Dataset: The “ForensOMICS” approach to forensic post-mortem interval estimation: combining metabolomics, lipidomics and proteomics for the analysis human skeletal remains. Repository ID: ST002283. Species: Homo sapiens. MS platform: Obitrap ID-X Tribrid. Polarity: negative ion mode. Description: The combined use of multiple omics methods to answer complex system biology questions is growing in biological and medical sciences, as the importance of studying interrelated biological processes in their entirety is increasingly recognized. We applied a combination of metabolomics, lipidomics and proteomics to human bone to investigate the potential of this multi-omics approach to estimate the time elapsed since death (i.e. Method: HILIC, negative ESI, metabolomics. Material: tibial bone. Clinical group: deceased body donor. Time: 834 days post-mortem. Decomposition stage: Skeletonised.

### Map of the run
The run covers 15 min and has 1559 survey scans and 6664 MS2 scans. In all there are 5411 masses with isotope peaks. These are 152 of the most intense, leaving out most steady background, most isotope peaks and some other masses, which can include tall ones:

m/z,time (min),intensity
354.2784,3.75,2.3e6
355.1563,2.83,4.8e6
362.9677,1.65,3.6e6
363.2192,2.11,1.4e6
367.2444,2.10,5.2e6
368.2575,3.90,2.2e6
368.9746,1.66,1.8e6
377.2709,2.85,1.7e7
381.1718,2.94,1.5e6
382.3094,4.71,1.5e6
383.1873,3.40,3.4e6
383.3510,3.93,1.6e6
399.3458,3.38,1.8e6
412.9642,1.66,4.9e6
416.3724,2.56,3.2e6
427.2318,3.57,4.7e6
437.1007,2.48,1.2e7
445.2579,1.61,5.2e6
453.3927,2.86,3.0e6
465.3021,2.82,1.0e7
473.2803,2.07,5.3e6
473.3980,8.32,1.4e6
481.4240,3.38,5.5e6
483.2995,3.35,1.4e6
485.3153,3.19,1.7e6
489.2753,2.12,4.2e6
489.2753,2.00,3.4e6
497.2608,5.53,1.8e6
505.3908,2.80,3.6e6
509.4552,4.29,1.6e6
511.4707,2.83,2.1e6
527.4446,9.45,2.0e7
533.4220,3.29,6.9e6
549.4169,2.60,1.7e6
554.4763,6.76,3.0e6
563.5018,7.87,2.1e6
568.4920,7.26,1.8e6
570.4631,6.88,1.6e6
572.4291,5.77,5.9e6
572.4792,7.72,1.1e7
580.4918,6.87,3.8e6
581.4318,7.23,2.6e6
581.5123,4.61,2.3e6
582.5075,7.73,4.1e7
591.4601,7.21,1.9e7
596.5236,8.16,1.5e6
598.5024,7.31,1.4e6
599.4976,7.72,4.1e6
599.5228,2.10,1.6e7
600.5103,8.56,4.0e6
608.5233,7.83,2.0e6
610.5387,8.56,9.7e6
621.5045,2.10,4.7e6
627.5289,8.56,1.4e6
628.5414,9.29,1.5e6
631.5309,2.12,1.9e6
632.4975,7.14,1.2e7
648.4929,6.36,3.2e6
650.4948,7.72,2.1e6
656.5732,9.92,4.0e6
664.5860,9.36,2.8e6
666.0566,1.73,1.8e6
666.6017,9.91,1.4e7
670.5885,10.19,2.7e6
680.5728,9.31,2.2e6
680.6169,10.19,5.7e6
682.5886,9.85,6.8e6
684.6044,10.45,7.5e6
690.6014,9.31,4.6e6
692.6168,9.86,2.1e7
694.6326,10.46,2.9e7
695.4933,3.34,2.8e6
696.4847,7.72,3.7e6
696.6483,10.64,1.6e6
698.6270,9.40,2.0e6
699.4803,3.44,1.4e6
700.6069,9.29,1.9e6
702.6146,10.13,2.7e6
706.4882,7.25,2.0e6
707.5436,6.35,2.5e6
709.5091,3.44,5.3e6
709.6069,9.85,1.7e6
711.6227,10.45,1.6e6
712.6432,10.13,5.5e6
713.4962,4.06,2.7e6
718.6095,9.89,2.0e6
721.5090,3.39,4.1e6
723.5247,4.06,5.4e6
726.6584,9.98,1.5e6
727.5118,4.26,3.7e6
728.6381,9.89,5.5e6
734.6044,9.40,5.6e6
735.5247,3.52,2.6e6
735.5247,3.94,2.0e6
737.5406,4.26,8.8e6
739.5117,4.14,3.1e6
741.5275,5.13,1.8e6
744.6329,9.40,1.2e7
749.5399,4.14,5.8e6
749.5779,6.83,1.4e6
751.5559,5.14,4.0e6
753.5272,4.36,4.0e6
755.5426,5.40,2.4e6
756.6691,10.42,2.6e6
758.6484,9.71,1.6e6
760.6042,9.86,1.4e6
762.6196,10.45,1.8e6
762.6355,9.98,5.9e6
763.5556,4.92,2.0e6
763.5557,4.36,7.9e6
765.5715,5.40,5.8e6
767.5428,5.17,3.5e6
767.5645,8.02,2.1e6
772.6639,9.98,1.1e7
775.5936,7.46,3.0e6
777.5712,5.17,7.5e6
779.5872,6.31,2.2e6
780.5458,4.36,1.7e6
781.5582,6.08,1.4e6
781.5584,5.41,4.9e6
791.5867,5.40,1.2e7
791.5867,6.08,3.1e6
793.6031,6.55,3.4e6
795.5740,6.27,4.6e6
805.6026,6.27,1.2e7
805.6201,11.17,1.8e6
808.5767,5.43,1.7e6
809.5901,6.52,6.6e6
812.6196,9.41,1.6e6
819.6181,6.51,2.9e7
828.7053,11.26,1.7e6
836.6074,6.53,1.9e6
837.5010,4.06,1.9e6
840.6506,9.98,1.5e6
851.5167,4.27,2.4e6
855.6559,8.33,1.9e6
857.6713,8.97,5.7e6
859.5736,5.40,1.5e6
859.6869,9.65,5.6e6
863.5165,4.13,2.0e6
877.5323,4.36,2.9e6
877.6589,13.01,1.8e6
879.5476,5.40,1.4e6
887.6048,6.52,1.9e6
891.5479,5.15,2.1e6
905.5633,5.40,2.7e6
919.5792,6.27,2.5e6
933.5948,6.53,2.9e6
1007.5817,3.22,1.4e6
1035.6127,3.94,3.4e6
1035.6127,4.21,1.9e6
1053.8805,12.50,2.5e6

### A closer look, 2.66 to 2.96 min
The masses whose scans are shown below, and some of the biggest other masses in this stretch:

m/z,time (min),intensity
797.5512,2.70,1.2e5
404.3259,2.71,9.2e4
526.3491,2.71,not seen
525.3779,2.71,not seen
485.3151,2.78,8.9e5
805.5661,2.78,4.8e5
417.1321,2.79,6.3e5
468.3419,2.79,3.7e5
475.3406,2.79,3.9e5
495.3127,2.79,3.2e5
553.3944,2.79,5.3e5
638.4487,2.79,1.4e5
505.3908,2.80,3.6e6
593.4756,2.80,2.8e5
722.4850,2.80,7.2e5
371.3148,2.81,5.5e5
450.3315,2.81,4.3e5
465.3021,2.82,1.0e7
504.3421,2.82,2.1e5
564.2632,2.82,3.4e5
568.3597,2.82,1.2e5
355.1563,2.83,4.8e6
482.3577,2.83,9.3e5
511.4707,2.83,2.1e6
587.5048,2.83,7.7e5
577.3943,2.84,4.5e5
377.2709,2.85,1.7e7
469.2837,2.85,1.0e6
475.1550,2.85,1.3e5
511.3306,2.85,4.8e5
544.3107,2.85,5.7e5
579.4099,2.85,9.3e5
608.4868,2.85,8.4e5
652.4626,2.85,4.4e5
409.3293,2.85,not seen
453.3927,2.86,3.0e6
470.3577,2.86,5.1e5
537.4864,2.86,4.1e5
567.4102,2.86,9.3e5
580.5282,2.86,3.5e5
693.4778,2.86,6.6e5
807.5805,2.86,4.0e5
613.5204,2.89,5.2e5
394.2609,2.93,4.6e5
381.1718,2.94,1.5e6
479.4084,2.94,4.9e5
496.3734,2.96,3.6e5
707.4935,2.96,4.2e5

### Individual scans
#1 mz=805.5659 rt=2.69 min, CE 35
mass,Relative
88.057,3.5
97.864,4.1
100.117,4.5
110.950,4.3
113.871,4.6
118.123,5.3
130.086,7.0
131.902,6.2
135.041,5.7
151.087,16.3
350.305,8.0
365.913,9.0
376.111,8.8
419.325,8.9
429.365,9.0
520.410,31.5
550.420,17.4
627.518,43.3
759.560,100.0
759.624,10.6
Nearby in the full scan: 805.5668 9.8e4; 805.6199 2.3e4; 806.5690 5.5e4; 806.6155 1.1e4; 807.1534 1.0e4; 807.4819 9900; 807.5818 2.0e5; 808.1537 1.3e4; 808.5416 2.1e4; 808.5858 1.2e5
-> Losses from the precursor: CH2O2 to 759.560.

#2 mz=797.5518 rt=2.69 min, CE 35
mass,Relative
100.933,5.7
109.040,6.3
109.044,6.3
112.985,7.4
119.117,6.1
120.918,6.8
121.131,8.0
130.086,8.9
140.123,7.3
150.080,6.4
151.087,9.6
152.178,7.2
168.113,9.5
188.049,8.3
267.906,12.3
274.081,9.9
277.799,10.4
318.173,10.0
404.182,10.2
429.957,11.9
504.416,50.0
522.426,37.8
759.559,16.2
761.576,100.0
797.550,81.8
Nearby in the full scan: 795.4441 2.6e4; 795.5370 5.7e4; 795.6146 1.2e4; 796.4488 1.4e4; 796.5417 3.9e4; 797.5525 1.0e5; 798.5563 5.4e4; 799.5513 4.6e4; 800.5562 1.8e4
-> Losses from the precursor: HCl to 761.576.

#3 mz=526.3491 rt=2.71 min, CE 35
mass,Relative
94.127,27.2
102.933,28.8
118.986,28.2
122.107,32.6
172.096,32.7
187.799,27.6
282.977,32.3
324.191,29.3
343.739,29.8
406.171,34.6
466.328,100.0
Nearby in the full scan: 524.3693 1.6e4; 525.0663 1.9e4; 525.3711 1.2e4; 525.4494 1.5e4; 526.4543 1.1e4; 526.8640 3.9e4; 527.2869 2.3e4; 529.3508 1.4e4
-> Composition C25H53NO8P-; not identified further. A better scan would help confirm this. Much of the strong signal is not assigned to this ion.

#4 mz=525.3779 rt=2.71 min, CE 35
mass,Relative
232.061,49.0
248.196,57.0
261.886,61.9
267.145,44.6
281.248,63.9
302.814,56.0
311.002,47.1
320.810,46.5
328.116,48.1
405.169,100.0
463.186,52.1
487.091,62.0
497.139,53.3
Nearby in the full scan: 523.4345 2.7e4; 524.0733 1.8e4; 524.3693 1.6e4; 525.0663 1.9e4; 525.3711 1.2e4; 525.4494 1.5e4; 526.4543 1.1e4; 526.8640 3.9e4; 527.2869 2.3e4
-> Composition C30H53O7-; not identified further. A better scan would help confirm this. Much of the strong signal is not assigned to this ion.

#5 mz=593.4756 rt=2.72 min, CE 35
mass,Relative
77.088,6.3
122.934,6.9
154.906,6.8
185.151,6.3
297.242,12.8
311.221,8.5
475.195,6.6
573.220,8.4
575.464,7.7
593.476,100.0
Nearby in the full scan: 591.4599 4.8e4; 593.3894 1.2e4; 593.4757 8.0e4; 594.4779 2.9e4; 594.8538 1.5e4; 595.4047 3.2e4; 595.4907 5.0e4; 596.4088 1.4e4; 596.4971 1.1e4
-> Tentative composition C36H65O6-. A better scan would help confirm this.

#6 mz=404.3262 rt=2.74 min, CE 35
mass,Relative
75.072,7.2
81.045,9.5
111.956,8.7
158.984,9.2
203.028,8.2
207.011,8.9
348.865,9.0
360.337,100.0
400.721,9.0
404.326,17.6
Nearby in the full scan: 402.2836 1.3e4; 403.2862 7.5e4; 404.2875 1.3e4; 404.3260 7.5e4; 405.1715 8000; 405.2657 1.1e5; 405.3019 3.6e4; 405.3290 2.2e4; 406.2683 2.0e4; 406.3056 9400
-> Ranked ion formulas (unconfirmed): C24H42N3O2- 0.11. Losses from the precursor: CO2 to 360.337.

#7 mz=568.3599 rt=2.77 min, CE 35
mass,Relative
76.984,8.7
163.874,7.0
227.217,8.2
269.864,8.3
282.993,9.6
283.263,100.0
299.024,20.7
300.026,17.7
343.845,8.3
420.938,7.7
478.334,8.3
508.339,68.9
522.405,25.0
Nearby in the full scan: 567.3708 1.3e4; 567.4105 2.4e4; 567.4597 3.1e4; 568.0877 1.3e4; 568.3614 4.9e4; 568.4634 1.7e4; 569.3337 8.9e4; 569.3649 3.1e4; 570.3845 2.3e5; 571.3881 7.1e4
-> Lipid: LPC 18:0 (C26H54NO7P, [M+HCOO]-).
Peaks:
508.339 C25H51NO7P- loss of C2H4O2
283.263 C18H35O2-

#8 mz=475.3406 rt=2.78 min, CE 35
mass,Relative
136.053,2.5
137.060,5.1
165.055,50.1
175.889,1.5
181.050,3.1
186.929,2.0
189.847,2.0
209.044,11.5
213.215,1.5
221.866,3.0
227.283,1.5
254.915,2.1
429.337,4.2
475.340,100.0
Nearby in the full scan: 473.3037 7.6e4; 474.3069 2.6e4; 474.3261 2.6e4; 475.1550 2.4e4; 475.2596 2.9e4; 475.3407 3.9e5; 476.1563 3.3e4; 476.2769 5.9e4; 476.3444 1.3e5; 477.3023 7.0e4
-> Composition C29H47O5-; not identified further.
Peaks:
475.340 precursor
429.337 C28H45O3- loss of CH2O2
209.044 C10H9O5-
181.050 C9H9O4-
165.055 C9H9O3-
137.060 C8H9O2-

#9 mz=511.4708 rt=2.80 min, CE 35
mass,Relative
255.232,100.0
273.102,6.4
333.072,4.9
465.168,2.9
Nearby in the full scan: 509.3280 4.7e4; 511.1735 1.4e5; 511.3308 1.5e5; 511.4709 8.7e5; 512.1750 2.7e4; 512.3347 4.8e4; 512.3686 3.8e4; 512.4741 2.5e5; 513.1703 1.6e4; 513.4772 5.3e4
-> Composition C32H63O4-; not identified further.
Peaks:
255.232 C16H31O2-

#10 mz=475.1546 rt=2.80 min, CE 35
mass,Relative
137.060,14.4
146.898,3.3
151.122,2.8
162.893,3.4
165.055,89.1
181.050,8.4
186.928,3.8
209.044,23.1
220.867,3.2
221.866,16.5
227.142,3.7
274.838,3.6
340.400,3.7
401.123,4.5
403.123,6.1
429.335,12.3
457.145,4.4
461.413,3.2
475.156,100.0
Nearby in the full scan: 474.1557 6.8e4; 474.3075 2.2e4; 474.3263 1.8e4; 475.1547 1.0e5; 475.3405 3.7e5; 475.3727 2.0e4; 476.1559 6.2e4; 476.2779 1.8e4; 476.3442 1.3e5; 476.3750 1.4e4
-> No confident match or formula. The spectrum may be mixed.

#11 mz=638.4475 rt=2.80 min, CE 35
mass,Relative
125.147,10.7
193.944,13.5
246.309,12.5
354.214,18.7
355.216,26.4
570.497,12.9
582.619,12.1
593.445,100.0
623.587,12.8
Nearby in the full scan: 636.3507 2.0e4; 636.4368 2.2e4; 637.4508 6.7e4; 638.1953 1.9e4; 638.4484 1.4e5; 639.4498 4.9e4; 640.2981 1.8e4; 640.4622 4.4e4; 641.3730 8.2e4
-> Ranked ion formulas (unconfirmed): C32H64NO11- 0.43.

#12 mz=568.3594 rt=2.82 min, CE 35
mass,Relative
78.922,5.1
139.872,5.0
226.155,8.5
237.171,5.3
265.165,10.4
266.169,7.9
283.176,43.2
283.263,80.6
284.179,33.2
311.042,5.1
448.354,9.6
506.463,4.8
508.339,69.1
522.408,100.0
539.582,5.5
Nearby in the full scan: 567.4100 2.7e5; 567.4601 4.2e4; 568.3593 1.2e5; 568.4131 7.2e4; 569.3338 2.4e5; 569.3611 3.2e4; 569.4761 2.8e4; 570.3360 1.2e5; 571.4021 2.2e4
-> Lipid: LPC 18:0 (C26H54NO7P, [M+HCOO]-). Branching and the place of the chain on the backbone are not determined.
Peaks:
508.339 C25H51NO7P- loss of C2H4O2
448.354 C24H51NO4P-
283.263 C18H35O2-
265.165 C12H25O6-
237.171 C11H25O5-
226.155 C9H25NO3P-

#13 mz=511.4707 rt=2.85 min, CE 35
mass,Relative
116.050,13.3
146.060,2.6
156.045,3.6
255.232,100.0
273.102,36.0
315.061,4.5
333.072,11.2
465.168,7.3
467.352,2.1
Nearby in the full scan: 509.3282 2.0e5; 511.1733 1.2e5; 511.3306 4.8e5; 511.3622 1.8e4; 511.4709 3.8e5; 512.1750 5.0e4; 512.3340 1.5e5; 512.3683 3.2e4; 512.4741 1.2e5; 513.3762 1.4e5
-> Composition C32H63O4-; not identified further.
Peaks:
255.232 C16H31O2-

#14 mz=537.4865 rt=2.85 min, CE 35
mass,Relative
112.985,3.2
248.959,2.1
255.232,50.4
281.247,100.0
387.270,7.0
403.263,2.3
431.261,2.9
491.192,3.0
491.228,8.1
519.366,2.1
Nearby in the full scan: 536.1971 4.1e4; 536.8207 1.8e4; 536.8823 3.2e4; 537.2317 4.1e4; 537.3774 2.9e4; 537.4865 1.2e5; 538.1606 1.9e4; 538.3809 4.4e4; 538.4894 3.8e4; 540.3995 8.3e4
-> Composition C34H65O4-; not identified further.
Peaks:
281.247 C18H33O2-
255.232 C16H31O2-

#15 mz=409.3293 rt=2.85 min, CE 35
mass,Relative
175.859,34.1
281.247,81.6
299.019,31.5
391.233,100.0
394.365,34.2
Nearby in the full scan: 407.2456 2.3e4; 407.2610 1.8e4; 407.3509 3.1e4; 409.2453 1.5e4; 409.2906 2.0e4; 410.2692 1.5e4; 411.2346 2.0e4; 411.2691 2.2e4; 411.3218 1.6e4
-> Composition C25H45O4-; not identified further. A better scan would help confirm this. Much of the strong signal is not assigned to this ion.

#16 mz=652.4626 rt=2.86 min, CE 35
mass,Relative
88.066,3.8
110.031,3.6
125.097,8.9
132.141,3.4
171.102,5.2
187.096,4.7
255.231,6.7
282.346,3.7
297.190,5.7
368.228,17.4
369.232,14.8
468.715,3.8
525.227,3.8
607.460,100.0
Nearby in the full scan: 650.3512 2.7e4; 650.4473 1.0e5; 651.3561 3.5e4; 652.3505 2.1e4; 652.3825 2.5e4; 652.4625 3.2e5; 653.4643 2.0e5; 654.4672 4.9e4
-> Ranked ion formulas (unconfirmed): C33H66NO11- 0.15.

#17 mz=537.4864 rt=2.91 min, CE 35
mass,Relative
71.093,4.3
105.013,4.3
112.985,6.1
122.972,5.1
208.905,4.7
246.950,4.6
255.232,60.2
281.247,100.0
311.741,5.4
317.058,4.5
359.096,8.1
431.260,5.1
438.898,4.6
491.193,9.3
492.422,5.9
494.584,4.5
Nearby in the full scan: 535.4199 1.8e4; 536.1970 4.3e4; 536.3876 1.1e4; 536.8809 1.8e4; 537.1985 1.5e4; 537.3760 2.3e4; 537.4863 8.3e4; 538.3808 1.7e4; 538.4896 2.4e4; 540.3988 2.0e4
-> Composition C34H65O4-; not identified further.
Peaks:
281.247 C18H33O2-
255.232 C16H31O2-

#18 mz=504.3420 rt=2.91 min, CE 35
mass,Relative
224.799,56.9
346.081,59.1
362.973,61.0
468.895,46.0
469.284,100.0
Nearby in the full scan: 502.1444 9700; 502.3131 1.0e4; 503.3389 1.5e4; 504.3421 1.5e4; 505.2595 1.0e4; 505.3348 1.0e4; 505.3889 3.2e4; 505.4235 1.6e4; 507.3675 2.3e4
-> Tentative composition C26H47N3NaO5-. This ion alone may not settle the call. Much of the strong signal is not assigned to this ion.

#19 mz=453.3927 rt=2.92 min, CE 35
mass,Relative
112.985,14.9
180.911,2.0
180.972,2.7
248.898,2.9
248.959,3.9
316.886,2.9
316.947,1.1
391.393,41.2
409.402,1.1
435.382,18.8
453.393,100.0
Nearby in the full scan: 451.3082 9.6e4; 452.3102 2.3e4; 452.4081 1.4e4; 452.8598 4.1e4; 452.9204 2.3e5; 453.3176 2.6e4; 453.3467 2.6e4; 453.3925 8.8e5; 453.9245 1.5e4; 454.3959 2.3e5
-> Likely formula C28H54O4 ([M-H]-, ion C28H53O4-).
Peaks:
453.393 precursor
435.382 C28H51O3- loss of H2O
391.393 C27H51O- loss of CH2O3

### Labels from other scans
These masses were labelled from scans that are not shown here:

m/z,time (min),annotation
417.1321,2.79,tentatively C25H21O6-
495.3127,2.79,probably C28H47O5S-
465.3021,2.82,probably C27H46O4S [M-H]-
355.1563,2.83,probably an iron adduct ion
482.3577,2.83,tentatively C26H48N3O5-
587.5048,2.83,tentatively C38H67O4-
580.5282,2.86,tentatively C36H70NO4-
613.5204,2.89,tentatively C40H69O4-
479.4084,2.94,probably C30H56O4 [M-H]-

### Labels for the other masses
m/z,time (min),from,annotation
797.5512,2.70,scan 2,unknown
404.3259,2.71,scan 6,unknown
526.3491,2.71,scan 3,"probably C25H53NO8P- (the spectrum may be mixed) (not in the survey scan, so doubtful)"
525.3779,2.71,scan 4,"probably C30H53O7- (the spectrum may be mixed) (not in the survey scan, so doubtful)"
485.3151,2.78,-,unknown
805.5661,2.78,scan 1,unknown
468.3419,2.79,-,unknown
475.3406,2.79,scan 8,C29H47O5-
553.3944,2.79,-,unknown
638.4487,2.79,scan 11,unknown
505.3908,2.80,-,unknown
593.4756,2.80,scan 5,tentatively C36H65O6-
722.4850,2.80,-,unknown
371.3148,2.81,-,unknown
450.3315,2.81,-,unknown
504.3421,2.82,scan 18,tentatively C26H47N3NaO5- (the spectrum may be mixed)
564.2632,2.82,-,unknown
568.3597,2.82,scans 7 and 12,"LPC 18:0, C26H54NO7P [M+HCOO]-"
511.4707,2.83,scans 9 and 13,C32H63O4-
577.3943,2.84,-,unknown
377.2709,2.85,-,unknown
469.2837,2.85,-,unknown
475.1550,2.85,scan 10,unknown
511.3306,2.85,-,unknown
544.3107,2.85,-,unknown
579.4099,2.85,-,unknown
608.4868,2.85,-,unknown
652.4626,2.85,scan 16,unknown
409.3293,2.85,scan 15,"probably C25H45O4- (the spectrum may be mixed) (not in the survey scan, so doubtful)"
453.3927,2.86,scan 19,probably C28H54O4 [M-H]-
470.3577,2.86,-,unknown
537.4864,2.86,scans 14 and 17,C34H65O4-
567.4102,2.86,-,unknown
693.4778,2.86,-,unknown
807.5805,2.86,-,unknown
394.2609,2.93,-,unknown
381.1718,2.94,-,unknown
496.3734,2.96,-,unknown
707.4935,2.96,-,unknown